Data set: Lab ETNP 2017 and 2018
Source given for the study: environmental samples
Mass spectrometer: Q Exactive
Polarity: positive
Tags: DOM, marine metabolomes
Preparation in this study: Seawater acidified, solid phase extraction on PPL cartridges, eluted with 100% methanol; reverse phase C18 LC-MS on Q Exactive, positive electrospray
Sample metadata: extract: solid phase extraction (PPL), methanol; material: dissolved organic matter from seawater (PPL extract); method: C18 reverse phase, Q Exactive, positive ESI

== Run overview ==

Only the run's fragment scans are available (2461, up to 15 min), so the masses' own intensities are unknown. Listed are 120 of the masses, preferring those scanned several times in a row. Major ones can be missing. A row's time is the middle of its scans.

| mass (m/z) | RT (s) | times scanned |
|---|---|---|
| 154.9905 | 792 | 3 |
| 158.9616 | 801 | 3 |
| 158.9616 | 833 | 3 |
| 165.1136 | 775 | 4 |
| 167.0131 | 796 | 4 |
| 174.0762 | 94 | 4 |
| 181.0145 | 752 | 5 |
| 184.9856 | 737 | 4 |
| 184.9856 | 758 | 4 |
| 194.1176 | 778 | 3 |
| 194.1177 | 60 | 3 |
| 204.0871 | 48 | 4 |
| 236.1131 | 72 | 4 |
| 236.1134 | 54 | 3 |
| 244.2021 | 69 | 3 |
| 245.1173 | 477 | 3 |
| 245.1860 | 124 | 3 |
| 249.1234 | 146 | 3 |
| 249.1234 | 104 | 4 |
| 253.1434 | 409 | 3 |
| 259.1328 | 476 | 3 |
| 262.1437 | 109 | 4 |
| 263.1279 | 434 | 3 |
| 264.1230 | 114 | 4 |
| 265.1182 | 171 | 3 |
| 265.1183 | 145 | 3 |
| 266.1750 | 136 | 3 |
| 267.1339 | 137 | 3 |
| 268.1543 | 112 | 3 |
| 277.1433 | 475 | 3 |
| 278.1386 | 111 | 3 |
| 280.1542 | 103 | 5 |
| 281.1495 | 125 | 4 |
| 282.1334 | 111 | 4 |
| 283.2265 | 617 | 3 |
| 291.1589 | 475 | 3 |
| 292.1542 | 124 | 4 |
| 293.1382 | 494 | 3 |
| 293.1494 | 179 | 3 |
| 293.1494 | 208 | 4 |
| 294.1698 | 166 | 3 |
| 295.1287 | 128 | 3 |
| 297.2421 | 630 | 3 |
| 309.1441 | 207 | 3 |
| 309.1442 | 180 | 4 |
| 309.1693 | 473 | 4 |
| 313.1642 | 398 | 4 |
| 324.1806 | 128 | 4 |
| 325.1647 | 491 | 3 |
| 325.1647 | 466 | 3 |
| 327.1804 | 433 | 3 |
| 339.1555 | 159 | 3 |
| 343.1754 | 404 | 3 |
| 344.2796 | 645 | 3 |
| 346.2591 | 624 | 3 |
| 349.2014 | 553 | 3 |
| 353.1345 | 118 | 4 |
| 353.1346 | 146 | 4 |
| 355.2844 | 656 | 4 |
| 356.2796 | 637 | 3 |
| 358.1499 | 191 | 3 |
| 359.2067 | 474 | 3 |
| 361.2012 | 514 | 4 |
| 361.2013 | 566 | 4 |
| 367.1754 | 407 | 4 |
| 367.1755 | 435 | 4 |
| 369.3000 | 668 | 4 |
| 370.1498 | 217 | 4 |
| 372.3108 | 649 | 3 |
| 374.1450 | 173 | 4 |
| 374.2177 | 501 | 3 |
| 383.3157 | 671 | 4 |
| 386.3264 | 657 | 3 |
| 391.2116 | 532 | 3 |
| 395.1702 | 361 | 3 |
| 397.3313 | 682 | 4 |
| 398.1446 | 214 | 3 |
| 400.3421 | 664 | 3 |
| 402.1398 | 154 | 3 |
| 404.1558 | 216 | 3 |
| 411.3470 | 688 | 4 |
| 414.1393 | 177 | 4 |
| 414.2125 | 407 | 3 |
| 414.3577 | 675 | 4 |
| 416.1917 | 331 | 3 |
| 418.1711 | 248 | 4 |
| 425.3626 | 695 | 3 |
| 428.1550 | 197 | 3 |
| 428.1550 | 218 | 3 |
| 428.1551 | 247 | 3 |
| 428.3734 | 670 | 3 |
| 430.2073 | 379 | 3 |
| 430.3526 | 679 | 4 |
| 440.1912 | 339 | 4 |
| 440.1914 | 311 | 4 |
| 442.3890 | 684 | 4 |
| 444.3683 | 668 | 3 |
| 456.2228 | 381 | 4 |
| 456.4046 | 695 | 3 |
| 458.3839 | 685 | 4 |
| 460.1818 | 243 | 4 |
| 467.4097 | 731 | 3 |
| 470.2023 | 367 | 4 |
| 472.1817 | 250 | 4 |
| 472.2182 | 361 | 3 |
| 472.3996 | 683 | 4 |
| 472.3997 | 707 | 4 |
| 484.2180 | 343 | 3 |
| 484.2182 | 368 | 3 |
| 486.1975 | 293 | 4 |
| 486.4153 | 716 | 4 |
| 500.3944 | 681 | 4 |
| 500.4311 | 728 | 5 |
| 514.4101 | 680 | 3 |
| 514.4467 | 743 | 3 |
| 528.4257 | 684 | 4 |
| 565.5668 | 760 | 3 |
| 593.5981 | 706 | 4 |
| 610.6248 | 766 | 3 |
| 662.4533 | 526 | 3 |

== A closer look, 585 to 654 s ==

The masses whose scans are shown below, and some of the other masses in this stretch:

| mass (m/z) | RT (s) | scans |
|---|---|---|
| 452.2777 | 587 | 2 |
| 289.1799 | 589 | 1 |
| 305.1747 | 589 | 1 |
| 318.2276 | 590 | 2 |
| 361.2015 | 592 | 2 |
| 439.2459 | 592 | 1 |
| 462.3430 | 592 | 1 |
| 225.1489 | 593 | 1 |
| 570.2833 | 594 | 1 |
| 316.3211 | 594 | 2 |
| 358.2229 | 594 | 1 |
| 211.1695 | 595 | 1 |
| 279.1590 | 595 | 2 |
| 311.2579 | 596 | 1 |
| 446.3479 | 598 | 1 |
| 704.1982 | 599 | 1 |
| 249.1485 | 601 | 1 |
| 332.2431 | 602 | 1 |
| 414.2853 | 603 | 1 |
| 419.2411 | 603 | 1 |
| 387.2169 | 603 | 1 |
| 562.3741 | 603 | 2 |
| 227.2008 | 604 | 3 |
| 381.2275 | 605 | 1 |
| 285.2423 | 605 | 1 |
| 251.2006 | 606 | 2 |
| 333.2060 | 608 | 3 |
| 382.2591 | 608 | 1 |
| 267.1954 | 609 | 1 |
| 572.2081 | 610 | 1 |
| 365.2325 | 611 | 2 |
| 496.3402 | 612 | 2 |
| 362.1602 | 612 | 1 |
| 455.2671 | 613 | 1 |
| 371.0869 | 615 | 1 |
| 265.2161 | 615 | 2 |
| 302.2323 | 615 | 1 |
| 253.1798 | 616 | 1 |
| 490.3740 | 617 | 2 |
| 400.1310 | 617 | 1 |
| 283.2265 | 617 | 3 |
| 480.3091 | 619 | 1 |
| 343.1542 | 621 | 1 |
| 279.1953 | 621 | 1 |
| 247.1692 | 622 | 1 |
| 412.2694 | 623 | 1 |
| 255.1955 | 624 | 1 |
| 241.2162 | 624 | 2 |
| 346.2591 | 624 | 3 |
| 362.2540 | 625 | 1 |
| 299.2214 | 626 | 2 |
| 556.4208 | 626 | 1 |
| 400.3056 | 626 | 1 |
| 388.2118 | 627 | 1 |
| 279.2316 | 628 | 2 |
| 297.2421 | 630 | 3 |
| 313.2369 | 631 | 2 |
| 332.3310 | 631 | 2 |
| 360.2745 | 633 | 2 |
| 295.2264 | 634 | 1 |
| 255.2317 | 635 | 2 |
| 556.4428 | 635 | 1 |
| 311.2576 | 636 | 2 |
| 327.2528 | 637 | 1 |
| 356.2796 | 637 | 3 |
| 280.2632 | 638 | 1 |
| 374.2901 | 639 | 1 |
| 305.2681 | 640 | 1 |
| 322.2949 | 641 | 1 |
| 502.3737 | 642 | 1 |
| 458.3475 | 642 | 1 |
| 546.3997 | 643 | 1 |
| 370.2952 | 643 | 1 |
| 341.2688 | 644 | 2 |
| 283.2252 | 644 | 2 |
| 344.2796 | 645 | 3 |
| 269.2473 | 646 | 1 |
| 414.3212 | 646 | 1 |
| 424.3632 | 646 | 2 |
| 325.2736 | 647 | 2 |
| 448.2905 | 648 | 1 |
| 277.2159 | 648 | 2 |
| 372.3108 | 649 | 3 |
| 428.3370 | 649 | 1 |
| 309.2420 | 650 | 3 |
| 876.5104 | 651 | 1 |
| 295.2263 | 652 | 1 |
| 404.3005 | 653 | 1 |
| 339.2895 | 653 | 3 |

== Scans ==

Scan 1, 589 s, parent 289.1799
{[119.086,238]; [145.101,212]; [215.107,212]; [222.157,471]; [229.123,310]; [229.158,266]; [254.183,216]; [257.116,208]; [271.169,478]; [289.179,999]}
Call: The ion is C18H25O3+. Confidence 0.96.
Assigned peaks:
- 289.179: C18H25O3+ precursor
- 271.169: C18H23O2+ (loss of H2O)
- 229.158: C16H21O+ (loss of C2H4O2)
- 229.123: C15H17O2+ (loss of C3H8O)
- 215.107: C14H15O2+ (loss of C4H10O)
- 145.101: C11H13+ (loss of C7H12O3)
- 119.086: C9H11+ (loss of C9H14O3)

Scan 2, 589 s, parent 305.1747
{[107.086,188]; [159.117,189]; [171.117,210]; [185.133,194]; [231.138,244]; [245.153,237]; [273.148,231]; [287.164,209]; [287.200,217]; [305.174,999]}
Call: Best ion formula, uncertain: C18H25O4+. Confidence 0.61.
Assigned peaks:
- 305.174: C18H25O4+ precursor
- 287.164: C18H23O3+ (loss of H2O)
- 273.148: C17H21O3+ (loss of CH4O)
- 245.153: C16H21O2+ (loss of C2H4O2)
- 231.138: C15H19O2+ (loss of C3H6O2)
- 185.133: C14H17+ (loss of C4H8O4)
- 171.117: C13H15+ (loss of C5H10O4)
- 159.117: C12H15+ (loss of C6H10O4)
- 107.086: C8H11+ (loss of C10H14O4)

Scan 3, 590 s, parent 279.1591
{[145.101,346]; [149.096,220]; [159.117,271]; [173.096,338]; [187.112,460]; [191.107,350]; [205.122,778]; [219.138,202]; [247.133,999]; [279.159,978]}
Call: The ion is C16H23O4+. Confidence 1.00.
Assigned peaks:
- 279.159: C16H23O4+ precursor
- 247.133: C15H19O3+ (loss of CH4O)
- 219.138: C14H19O2+ (loss of C2H4O2)
- 205.122: C13H17O2+ (loss of C3H6O2)
- 191.107: C12H15O2+ (loss of C4H8O2)
- 187.112: C13H15O+ (loss of C3H8O3)
- 173.096: C12H13O+ (loss of C4H10O3)
- 159.117: C12H15+ (loss of C4H8O4)
- 149.096: C10H13O+ (loss of C6H10O3)
- 145.101: C11H13+ (loss of C5H10O4)

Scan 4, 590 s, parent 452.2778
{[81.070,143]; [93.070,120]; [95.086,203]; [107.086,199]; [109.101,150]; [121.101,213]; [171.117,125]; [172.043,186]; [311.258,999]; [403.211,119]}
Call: LPE 16:1, C21H42NO7P, [M+H]+; lysophosphatidylethanolamine by its class-specific fragments. Double-bond position and branching are not determined.
Assigned peaks:
- 311.258: C19H35O3+ (loss of C2H8NO4P)
- 171.117: C13H15+
- 121.101: C9H13+
- 109.101: C8H13+
- 107.086: C8H11+
- 95.086: C7H11+
- 93.070: C7H9+
- 81.070: C6H9+

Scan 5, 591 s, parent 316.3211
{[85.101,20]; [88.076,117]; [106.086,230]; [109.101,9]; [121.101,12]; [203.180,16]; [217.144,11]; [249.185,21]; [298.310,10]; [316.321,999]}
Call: The ion is C19H42NO2+. Confidence 1.00.
Assigned peaks:
- 316.321: C19H42NO2+ precursor
- 298.310: C19H40NO+ (loss of H2O)
- 121.101: C9H13+
- 109.101: C8H13+
- 85.101: C6H13+

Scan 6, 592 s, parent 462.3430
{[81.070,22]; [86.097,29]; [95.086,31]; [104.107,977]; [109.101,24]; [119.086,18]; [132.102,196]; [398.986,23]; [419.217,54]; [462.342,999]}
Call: [M+H]+ of C24H47NO7; a weak lead is LDGCC 14:0, CCCCCCCCCCCCCC(=O)OCC(O)COC(OCC[N+](C)(C)C)C(=O)[O-] or something close to it. Confidence 0.62.
Assigned peaks:
- 462.342: C24H48NO7+ precursor
- 132.102: C6H14NO2+
- 104.107: C5H14NO+

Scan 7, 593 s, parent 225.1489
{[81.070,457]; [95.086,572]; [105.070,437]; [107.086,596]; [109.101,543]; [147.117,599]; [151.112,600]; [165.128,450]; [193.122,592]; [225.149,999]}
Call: Ion C13H21O3+, likely [M+H]+ of C13H20O3; structure open. Confidence 0.97.
Assigned peaks:
- 225.149: C13H21O3+ precursor
- 193.122: C12H17O2+ (loss of CH4O)
- 165.128: C11H17O+ (loss of C2H4O2)
- 151.112: C10H15O+ (loss of C3H6O2)
- 147.117: C11H15+ (loss of C2H6O3)
- 109.101: C8H13+ (loss of C5H8O3)
- 107.086: C8H11+ (loss of C5H10O3)
- 105.070: C8H9+ (loss of C5H12O3)
- 95.086: C7H11+ (loss of C6H10O3)
- 81.070: C6H9+ (loss of C7H12O3)

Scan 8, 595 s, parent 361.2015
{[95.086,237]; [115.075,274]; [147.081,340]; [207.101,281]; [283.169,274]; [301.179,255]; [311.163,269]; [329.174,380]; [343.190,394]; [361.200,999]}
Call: The ion is C21H29O5+. Confidence 1.00.
Assigned peaks:
- 361.200: C21H29O5+ precursor
- 343.190: C21H27O4+ (loss of H2O)
- 329.174: C20H25O4+ (loss of CH4O)
- 311.163: C20H23O3+
- 301.179: C19H25O3+ (loss of C2H4O2)
- 283.169: C19H23O2+ (loss of C2H6O3)
- 207.101: C12H15O3+ (loss of C9H14O2)
- 147.081: C10H11O+
- 115.075: C6H11O2+
- 95.086: C7H11+

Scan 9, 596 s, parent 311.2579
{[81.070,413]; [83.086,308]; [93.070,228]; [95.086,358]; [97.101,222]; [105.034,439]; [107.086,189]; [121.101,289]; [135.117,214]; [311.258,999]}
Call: The ion is C19H35O3+. Confidence 1.00.
Assigned peaks:
- 311.258: C19H35O3+ precursor
- 135.117: C10H15+ (loss of C9H20O3)
- 121.101: C9H13+ (loss of C10H22O3)
- 107.086: C8H11+
- 105.034: C7H5O+
- 97.101: C7H13+
- 95.086: C7H11+
- 93.070: C7H9+
- 83.086: C6H11+
- 81.070: C6H9+

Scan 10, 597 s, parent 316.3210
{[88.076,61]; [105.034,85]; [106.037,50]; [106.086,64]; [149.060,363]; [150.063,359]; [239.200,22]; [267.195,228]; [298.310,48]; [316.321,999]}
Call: The ion is C19H42NO2+.

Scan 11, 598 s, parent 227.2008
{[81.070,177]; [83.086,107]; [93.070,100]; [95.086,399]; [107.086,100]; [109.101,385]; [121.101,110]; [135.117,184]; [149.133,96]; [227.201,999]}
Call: The ion is C14H27O2+. Confidence 1.00.
Assigned peaks:
- 227.201: C14H27O2+ precursor
- 149.133: C11H17+
- 121.101: C9H13+
- 109.101: C8H13+ (loss of C6H14O2)
- 107.086: C8H11+
- 95.086: C7H11+ (loss of C7H16O2)
- 93.070: C7H9+
- 83.086: C6H11+ (loss of C8H16O2)
- 81.070: C6H9+ (loss of C8H18O2)

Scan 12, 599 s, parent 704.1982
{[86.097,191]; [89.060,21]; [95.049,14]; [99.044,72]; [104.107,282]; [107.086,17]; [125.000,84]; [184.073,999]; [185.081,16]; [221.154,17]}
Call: Low-mass fragments fit 104.107 C5H14NO+, 99.044 C5H7O2+, 86.097 C5H12N+.

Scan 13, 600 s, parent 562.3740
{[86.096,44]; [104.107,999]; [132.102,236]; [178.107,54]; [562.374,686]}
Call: [M+H]+ of C32H51NO7; a weak lead is LDGCC 22:6, CCC=CCC=CCC=CCC=CCC=CCC=CCCC(=O)OCC(O)COC(OCC[N+](C)(C)C)C(=O)[O-] or something close to it. Confidence 0.67. Likely class: Glycerolipids.
Assigned peaks:
- 562.374: C32H52NO7+ precursor
- 178.107: C7H16NO4+
- 132.102: C6H14NO2+
- 104.107: C5H14NO+
- 86.096: C5H12N+

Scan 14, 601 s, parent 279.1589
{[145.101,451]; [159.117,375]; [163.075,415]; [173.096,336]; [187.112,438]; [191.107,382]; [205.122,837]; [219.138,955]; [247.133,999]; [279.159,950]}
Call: Ion C16H23O4+, likely [M+H]+ of C16H22O4; structure open. Confidence 0.85.
Assigned peaks:
- 279.159: C16H23O4+ precursor
- 247.133: C15H19O3+ (loss of CH4O)
- 219.138: C14H19O2+ (loss of C2H4O2)
- 205.122: C13H17O2+ (loss of C3H6O2)
- 191.107: C12H15O2+ (loss of C4H8O2)
- 187.112: C13H15O+ (loss of C3H8O3)
- 173.096: C12H13O+ (loss of C4H10O3)
- 163.075: C10H11O2+ (loss of C6H12O2)
- 159.117: C12H15+ (loss of C4H8O4)
- 145.101: C11H13+ (loss of C5H10O4)

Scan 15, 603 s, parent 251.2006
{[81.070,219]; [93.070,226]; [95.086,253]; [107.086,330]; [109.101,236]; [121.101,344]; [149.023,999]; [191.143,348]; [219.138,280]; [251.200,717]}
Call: The ion is C16H27O2+. This scan alone may not settle the call. Confidence 0.98.
Assigned peaks:
- 251.200: C16H27O2+ precursor
- 191.143: C13H19O+ (loss of C3H8O)
- 121.101: C9H13+ (loss of C7H14O2)
- 109.101: C8H13+ (loss of C8H14O2)
- 107.086: C8H11+ (loss of C8H16O2)
- 95.086: C7H11+ (loss of C9H16O2)
- 93.070: C7H9+ (loss of C9H18O2)
- 81.070: C6H9+ (loss of C10H18O2)

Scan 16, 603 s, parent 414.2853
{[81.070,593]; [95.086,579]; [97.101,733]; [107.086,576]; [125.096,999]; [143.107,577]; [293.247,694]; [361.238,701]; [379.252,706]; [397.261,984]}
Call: Ion C22H40NO6+, likely [M+NH4]+ of C22H36O6; structure open. Confidence 0.89.
Assigned peaks:
- 361.238: C22H33O4+ (loss of 2 H2O + NH3)
- 293.247: C19H33O2+ (loss of C3H7NO4)
- 143.107: C8H15O2+
- 125.096: C8H13O+
- 107.086: C8H11+
- 97.101: C7H13+
- 95.086: C7H11+
- 81.070: C6H9+

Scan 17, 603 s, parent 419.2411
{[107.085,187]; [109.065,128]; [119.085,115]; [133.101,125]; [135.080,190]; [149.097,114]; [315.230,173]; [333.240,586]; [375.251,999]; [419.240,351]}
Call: Comes out with scan 16, and the two masses fit one molecule, C22H36O6, as [M+NH4]+ there and [M+Na]+ here. Going by this scan only: Best ion formula, uncertain: C24H35O6+. This scan alone may not settle the call.

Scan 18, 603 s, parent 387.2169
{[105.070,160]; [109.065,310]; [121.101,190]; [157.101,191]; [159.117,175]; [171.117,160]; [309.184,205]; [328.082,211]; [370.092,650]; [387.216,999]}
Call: Best ion formula, uncertain: C23H31O5+. Confidence 0.82.
Assigned peaks:
- 387.216: C23H31O5+ precursor
- 309.184: C21H25O2+ (loss of C2H6O3)
- 171.117: C13H15+
- 159.117: C12H15+
- 157.101: C12H13+
- 121.101: C9H13+
- 109.065: C7H9O+
- 105.070: C8H9+

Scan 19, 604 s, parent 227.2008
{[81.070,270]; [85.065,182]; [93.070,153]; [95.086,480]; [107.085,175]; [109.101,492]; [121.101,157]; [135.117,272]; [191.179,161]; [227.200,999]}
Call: Ion C14H27O2+, likely [M+H]+ of C14H26O2; structure open. Confidence 0.95.
Assigned peaks:
- 227.200: C14H27O2+ precursor
- 191.179: C14H23+ (loss of 2 H2O)
- 121.101: C9H13+
- 109.101: C8H13+ (loss of C6H14O2)
- 107.085: C8H11+
- 95.086: C7H11+ (loss of C7H16O2)
- 93.070: C7H9+
- 85.065: C5H9O+ (loss of C9H18O)
- 81.070: C6H9+ (loss of C8H18O2)

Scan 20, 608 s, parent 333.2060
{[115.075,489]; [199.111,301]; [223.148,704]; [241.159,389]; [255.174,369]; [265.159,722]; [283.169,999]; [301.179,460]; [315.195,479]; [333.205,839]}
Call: The ion is C20H29O4+. Confidence 0.99.
Assigned peaks:
- 333.205: C20H29O4+ precursor
- 315.195: C20H27O3+ (loss of H2O)
- 301.179: C19H25O3+ (loss of CH4O)
- 283.169: C19H23O2+
- 265.159: C19H21O+
- 255.174: C18H23O+ (loss of C2H6O3)
- 241.159: C17H21O+ (loss of C3H8O3)
- 223.148: C17H19+
- 199.111: C14H15O+ (loss of C6H14O3)
- 115.075: C6H11O2+

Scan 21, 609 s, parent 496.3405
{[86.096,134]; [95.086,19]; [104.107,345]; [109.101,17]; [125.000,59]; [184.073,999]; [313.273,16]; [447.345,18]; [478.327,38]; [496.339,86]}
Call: LPC 16:0, C24H50NO7P, [M+H]+; lysophosphatidylcholine by its class-specific fragments.
Assigned peaks:
- 496.339: C24H51NO7P+ precursor
- 184.073: C5H15NO4P+
- 125.000: C2H6O4P+
- 104.107: C5H14NO+
- 86.096: C5H12N+

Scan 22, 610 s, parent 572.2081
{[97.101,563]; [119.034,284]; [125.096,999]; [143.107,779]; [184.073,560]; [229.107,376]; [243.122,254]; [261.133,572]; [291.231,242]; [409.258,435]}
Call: Low-mass fragments fit 143.107 C8H15O2+, 125.096 C8H13O+, 97.101 C7H13+.

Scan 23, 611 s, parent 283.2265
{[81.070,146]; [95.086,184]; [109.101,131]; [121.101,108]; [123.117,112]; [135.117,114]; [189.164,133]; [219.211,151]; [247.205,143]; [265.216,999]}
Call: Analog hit: FA 18:2;O | [M+H]+ | delta -14.0157 | -CH2. Likely C17H30O3, observed as [M+H]+. Probably one CH2 fewer (demethylated form or lower homolog); the site is not known. The scaffold is a hypothesis.
Assigned peaks:
- 265.216: C17H29O2+ (loss of H2O)
- 247.205: C17H27O+ (loss of 2 H2O)
- 219.211: C16H27+ (loss of CH2O2 + H2O)
- 135.117: C10H15+ (loss of C7H16O3)
- 123.117: C9H15+ (loss of C8H16O3)
- 121.101: C9H13+ (loss of C8H18O3)
- 109.101: C8H13+ (loss of C9H18O3)
- 95.086: C7H11+ (loss of C10H20O3)
- 81.070: C6H9+

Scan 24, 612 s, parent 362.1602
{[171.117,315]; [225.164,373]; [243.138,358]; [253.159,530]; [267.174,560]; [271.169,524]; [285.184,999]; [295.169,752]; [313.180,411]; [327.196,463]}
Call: Best ion formula, uncertain: C19H24NO6+. Confidence 0.56.
Assigned peaks:
- 271.169: C18H23O2+ (loss of CHNO4)
- 253.159: C18H21O+ (loss of CH3NO5)
- 243.138: C16H19O2+ (loss of C3H5NO4)
- 225.164: C17H21+ (loss of C2H3NO6)
- 171.117: C13H15+ (loss of C6H9NO6)

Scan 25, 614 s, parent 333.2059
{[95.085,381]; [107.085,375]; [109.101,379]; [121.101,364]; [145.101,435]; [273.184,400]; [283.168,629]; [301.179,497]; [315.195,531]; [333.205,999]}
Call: The ion is C20H29O4+. Confidence 1.00.
Assigned peaks:
- 333.205: C20H29O4+ precursor
- 315.195: C20H27O3+ (loss of H2O)
- 301.179: C19H25O3+ (loss of CH4O)
- 283.168: C19H23O2+
- 273.184: C18H25O2+ (loss of C2H4O2)
- 145.101: C11H13+ (loss of C9H16O4)
- 121.101: C9H13+
- 109.101: C8H13+
- 107.085: C8H11+
- 95.085: C7H11+

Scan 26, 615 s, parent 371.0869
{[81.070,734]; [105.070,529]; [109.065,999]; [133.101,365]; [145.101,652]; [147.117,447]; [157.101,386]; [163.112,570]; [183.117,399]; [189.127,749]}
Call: Low-mass fragments fit 163.112 C11H15O+, 157.101 C12H13+, 147.117 C11H15+, 145.101 C11H13+, 133.101 C10H13+, 109.065 C7H9O+, 105.070 C8H9+, 81.070 C6H9+. Candidate ion formulas, none certain: C14H21NaO8P+ 0.36; C21H20ClO2S+ 0.21.

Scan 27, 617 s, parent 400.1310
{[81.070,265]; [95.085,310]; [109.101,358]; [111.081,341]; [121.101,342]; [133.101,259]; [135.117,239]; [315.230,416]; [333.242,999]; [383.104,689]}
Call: Precursor loses NH3 to 383.104. Low-mass fragments fit 135.117 C10H15+, 133.101 C10H13+, 121.101 C9H13+, 111.081 C7H11O+, 109.101 C8H13+, 95.085 C7H11+, 81.070 C6H9+.

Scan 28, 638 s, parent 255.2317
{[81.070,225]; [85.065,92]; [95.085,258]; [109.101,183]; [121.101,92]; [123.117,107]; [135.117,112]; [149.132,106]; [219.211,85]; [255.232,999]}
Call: The ion is C16H31O2+. Confidence 1.00.
Assigned peaks:
- 255.232: C16H31O2+ precursor
- 219.211: C16H27+ (loss of 2 H2O)
- 135.117: C10H15+
- 123.117: C9H15+ (loss of C7H16O2)
- 121.101: C9H13+
- 109.101: C8H13+ (loss of C8H18O2)
- 95.085: C7H11+ (loss of C9H20O2)
- 85.065: C5H9O+ (loss of C11H22O)
- 81.070: C6H9+ (loss of C10H22O2)

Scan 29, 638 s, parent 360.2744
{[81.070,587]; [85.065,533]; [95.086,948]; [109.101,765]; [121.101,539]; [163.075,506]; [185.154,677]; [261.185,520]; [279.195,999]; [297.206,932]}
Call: The ion is C19H38NO5+. Confidence 1.00.
Assigned peaks:
- 297.206: C17H29O4+
- 279.195: C17H27O3+
- 261.185: C17H25O2+
- 185.154: C11H21O2+ (loss of C8H17NO3)
- 163.075: C10H11O2+
- 121.101: C9H13+
- 109.101: C8H13+
- 95.086: C7H11+
- 85.065: C5H9O+
- 81.070: C6H9+

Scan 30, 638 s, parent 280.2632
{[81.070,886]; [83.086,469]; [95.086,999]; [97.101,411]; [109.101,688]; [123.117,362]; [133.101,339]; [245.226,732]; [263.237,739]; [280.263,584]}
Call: The ion is C18H34NO+. Confidence 0.99. Likely class: Fatty Acyls.
Assigned peaks:
- 280.263: C18H34NO+ precursor
- 263.237: C18H31O+ (loss of NH3)
- 245.226: C18H29+ (loss of H2O + NH3)
- 133.101: C10H13+
- 123.117: C9H15+ (loss of C9H19NO)
- 109.101: C8H13+ (loss of C10H21NO)
- 97.101: C7H13+ (loss of C11H21NO)
- 95.086: C7H11+ (loss of C11H23NO)
- 83.086: C6H11+ (loss of C12H23NO)
- 81.070: C6H9+ (loss of C12H25NO)

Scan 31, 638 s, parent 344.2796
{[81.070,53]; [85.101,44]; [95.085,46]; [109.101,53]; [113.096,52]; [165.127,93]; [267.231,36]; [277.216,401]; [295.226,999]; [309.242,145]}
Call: The ion is C19H38NO4+. Confidence 1.00. Likely class: Fatty Acyls.
Assigned peaks:
- 309.242: C19H33O3+ (loss of H2O + NH3)
- 295.226: C18H31O3+
- 277.216: C18H29O2+
- 165.127: C11H17O+
- 113.096: C7H13O+
- 109.101: C8H13+
- 95.085: C7H11+
- 85.101: C6H13+
- 81.070: C6H9+

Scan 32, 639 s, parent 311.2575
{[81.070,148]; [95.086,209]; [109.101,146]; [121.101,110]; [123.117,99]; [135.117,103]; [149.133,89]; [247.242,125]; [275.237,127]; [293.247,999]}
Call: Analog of FA 18:2;O; mass difference +14.0157, +CH2. Likely C19H34O3, observed as [M+H]+. Most simply one more CH2 (methylated form or homolog), position undetermined. Treat the relationship as a lead only.
Assigned peaks:
- 293.247: C19H33O2+ (loss of H2O)
- 275.237: C19H31O+ (loss of 2 H2O)
- 247.242: C18H31+ (loss of CH2O2 + H2O)
- 149.133: C11H17+ (loss of C8H18O3)
- 135.117: C10H15+ (loss of C9H20O3)
- 123.117: C9H15+ (loss of C10H20O3)
- 121.101: C9H13+ (loss of C10H22O3)
- 109.101: C8H13+
- 95.086: C7H11+
- 81.070: C6H9+

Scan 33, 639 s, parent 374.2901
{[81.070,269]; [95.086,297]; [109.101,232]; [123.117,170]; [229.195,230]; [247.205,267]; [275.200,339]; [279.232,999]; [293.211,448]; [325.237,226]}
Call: Ion C20H40NO5+, likely [M+NH4]+ of C20H36O5; structure open. Confidence 0.99.
Assigned peaks:
- 325.237: C19H33O4+
- 293.211: C18H29O3+
- 279.232: C18H31O2+
- 275.200: C18H27O2+
- 247.205: C17H27O+
- 229.195: C17H25+
- 123.117: C9H15+
- 109.101: C8H13+
- 95.086: C7H11+
- 81.070: C6H9+

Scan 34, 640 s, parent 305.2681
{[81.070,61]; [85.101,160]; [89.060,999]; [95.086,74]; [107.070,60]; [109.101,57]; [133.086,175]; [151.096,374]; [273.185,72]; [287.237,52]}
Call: [M+H]+ of C17H36O4; a weak lead is 2-[2-(2-undecoxyethoxy)ethoxy]ethanol, CCCCCCCCCCCOCCOCCOCCO or something close to it. Confidence 0.68. Likely class: Organooxygen compounds.
Assigned peaks:
- 151.096: C6H15O4+ (loss of C11H22)
- 109.101: C8H13+
- 107.070: C4H11O3+ (loss of C13H26O)
- 95.086: C7H11+
- 85.101: C6H13+
- 81.070: C6H9+

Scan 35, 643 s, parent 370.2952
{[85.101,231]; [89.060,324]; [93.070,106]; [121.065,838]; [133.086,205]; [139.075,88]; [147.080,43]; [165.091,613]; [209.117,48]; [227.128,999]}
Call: Ion C21H40NO4+, likely [M+NH4]+ of C21H36O4; structure open. Confidence 0.99. Likely class: Phenol ethers.
Assigned peaks:
- 227.128: C12H19O4+ (loss of C9H21N)
- 165.091: C10H13O2+
- 147.080: C10H11O+
- 139.075: C8H11O2+
- 121.065: C8H9O+
- 93.070: C7H9+
- 85.101: C6H13+
Candidates for C21H36O4 [M+NH4]+, with the chance of each:
- 0.29 CCCCCCC(C)(C)c1ccc(OCCOCCOCCO)cc1
- 0.71 other

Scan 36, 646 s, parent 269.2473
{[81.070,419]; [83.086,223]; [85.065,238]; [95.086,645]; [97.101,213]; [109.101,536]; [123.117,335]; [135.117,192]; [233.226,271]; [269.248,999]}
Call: Ion C17H33O2+, likely [M+H]+ of C17H32O2; structure open. Confidence 0.82.
Assigned peaks:
- 269.248: C17H33O2+ precursor
- 233.226: C17H29+ (loss of 2 H2O)
- 135.117: C10H15+
- 123.117: C9H15+ (loss of C8H18O2)
- 109.101: C8H13+ (loss of C9H20O2)
- 97.101: C7H13+ (loss of C10H20O2)
- 95.086: C7H11+ (loss of C10H22O2)
- 85.065: C5H9O+ (loss of C12H24O)
- 83.086: C6H11+ (loss of C11H22O2)
- 81.070: C6H9+ (loss of C11H24O2)

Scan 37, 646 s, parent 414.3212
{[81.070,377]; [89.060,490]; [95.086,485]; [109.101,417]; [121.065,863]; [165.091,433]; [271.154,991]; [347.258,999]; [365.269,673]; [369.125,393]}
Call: Ion C23H44NO5+, likely [M+NH4]+ of C23H40O5; structure open. Confidence 0.92.
Assigned peaks:
- 365.269: C22H37O4+
- 347.258: C22H35O3+
- 271.154: C14H23O5+ (loss of C9H21N)
- 165.091: C10H13O2+
- 121.065: C8H9O+
- 109.101: C8H13+
- 95.086: C7H11+
- 81.070: C6H9+

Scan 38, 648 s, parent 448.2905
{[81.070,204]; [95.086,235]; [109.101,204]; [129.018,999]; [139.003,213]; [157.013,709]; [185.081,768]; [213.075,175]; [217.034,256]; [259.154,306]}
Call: Best ion formula, uncertain: C22H42NO8+. Confidence 0.57.
Assigned peaks:
- 259.154: C13H23O5+ (loss of C9H19NO3)
- 217.034: C8H9O7+
- 213.075: C10H13O5+
- 185.081: C9H13O4+
- 157.013: C6H5O5+
- 129.018: C5H5O4+
- 109.101: C8H13+
- 95.086: C7H11+
- 81.070: C6H9+

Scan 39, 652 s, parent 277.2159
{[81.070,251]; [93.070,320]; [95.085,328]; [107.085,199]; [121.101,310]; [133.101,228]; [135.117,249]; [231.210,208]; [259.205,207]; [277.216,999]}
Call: The ion is C18H29O2+. Confidence 1.00.
Assigned peaks:
- 277.216: C18H29O2+ precursor
- 259.205: C18H27O+ (loss of H2O)
- 231.210: C17H27+ (loss of CH2O2)
- 135.117: C10H15+ (loss of C8H14O2)
- 133.101: C10H13+ (loss of C8H16O2)
- 121.101: C9H13+ (loss of C9H16O2)
- 107.085: C8H11+ (loss of C10H18O2)
- 95.085: C7H11+ (loss of C11H18O2)
- 93.070: C7H9+ (loss of C11H20O2)
- 81.070: C6H9+ (loss of C12H20O2)

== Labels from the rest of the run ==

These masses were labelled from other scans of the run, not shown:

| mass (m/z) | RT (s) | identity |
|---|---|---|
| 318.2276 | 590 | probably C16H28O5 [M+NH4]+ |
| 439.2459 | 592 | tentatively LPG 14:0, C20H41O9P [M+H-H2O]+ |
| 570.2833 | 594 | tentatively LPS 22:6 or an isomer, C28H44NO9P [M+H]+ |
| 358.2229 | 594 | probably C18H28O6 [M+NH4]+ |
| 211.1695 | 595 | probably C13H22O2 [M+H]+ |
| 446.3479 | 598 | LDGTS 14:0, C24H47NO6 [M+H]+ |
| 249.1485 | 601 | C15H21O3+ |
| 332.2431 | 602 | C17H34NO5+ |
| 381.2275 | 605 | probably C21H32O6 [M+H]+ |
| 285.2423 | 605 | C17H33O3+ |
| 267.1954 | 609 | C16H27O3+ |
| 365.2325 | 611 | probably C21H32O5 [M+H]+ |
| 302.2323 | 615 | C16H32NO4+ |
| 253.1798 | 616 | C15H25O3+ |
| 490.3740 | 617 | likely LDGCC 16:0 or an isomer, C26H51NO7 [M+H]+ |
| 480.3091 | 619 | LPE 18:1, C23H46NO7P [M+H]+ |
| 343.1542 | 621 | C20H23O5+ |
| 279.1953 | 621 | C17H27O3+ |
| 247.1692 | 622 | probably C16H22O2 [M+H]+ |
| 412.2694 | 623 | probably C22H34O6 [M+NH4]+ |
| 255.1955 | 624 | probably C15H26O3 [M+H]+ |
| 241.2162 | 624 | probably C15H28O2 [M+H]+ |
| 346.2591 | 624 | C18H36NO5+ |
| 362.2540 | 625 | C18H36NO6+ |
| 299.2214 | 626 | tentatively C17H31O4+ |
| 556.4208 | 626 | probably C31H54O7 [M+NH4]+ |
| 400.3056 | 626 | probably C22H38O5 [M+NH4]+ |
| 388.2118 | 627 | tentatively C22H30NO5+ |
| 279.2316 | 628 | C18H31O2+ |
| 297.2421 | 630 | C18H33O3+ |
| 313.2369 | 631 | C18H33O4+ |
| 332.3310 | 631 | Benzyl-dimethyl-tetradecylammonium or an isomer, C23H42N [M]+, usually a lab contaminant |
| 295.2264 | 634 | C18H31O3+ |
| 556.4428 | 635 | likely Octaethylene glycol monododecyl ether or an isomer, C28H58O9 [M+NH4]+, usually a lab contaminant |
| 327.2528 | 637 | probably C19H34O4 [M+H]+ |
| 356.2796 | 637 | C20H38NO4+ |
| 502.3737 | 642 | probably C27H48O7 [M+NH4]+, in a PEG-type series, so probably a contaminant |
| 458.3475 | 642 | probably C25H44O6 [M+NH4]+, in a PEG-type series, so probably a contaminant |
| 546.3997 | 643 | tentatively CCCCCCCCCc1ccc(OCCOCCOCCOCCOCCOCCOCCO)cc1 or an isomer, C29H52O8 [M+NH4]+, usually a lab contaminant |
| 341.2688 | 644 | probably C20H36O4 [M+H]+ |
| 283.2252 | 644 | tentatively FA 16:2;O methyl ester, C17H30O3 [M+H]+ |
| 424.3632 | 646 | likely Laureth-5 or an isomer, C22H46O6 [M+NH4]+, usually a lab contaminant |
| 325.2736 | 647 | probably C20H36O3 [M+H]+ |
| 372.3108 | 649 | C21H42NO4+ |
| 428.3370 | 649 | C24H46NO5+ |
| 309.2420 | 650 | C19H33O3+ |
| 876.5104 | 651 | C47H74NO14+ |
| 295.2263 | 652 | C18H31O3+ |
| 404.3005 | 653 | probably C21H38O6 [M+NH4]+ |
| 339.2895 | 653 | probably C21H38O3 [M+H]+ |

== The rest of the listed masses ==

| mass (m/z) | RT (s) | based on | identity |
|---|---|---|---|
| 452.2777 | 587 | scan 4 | LPE 16:1, C21H42NO7P [M+H]+ |
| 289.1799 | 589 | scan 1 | C18H25O3+ |
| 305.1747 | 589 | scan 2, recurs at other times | tentatively C18H25O4+ (perhaps background, or a peak's tail) |
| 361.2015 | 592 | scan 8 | C21H29O5+ |
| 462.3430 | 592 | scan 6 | tentatively LDGCC 14:0 or an isomer, C24H47NO7 [M+H]+ |
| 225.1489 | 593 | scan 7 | probably C13H20O3 [M+H]+ |
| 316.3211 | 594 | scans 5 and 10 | C19H42NO2+ |
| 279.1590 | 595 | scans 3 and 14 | probably C16H22O4 [M+H]+ |
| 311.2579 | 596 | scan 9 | C19H35O3+ |
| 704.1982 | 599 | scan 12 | unknown |
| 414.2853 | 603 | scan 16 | probably C22H36O6 [M+NH4]+ |
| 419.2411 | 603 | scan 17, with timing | tentatively C24H35O6+, though it may just be [M+Na]+ of the molecule that gives 414.2853 (C22H36O6) |
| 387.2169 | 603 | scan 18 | tentatively C23H31O5+ |
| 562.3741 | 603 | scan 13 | tentatively LDGCC 22:6 or an isomer, C32H51NO7 [M+H]+ |
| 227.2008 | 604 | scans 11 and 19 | probably C14H26O2 [M+H]+ |
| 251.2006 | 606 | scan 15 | probably C16H27O2+ |
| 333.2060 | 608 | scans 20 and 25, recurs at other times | C20H29O4+ (perhaps background, or a peak's tail) |
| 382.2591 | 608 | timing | probably [M+NH4]+ of the molecule that gives 365.2325 (C21H32O5) |
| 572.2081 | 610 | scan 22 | unknown |
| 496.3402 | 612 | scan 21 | LPC 16:0, C24H50NO7P [M+H]+ |
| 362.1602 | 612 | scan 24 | tentatively C19H24NO6+ |
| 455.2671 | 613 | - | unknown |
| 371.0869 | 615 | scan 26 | unknown |
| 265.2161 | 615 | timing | probably [M+H-H2O]+ of the molecule that gives 283.2265 (C17H30O3) |
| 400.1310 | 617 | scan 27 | unknown |
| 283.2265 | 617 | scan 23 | probably C17H30O3 [M+H]+ |
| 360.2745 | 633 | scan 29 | C19H38NO5+ |
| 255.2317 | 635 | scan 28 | C16H31O2+ |
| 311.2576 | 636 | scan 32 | probably C19H34O3 [M+H]+ |
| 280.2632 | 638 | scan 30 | C18H34NO+ |
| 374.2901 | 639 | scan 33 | probably C20H36O5 [M+NH4]+ |
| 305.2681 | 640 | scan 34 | tentatively 2-[2-(2-undecoxyethoxy)ethoxy]ethanol or an isomer, C17H36O4 [M+H]+, usually a lab contaminant |
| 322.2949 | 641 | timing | probably [M+NH4]+ of the molecule that gives 305.2681 (tentatively 2-[2-(2-undecoxyethoxy)ethoxy]ethanol or an isomer), usually a lab contaminant |
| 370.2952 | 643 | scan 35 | probably C21H36O4 [M+NH4]+, in a PEG-type series, so probably a contaminant |
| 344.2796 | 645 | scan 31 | C19H38NO4+ |
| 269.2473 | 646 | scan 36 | probably C17H32O2 [M+H]+ |
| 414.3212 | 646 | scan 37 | probably C23H40O5 [M+NH4]+, in a PEG-type series, so probably a contaminant |
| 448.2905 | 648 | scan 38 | tentatively C22H42NO8+ |
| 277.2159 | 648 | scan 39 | C18H29O2+ |

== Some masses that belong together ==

- At 611 s, 2 masses probably come from one molecule, C21H32O5: 365.2325 [M+H]+ and 382.2591 [M+NH4]+.
- At 617 s, 2 masses probably come from one molecule, C17H30O3: 283.2265 [M+H]+ and 265.2161 [M+H-H2O]+.
- At 640 s, 2 masses probably come from one molecule, tentatively 2-[2-(2-undecoxyethoxy)ethoxy]ethanol or an isomer (C17H36O4), usually a lab contaminant: 305.2681 [M+H]+ and 322.2949 [M+NH4]+.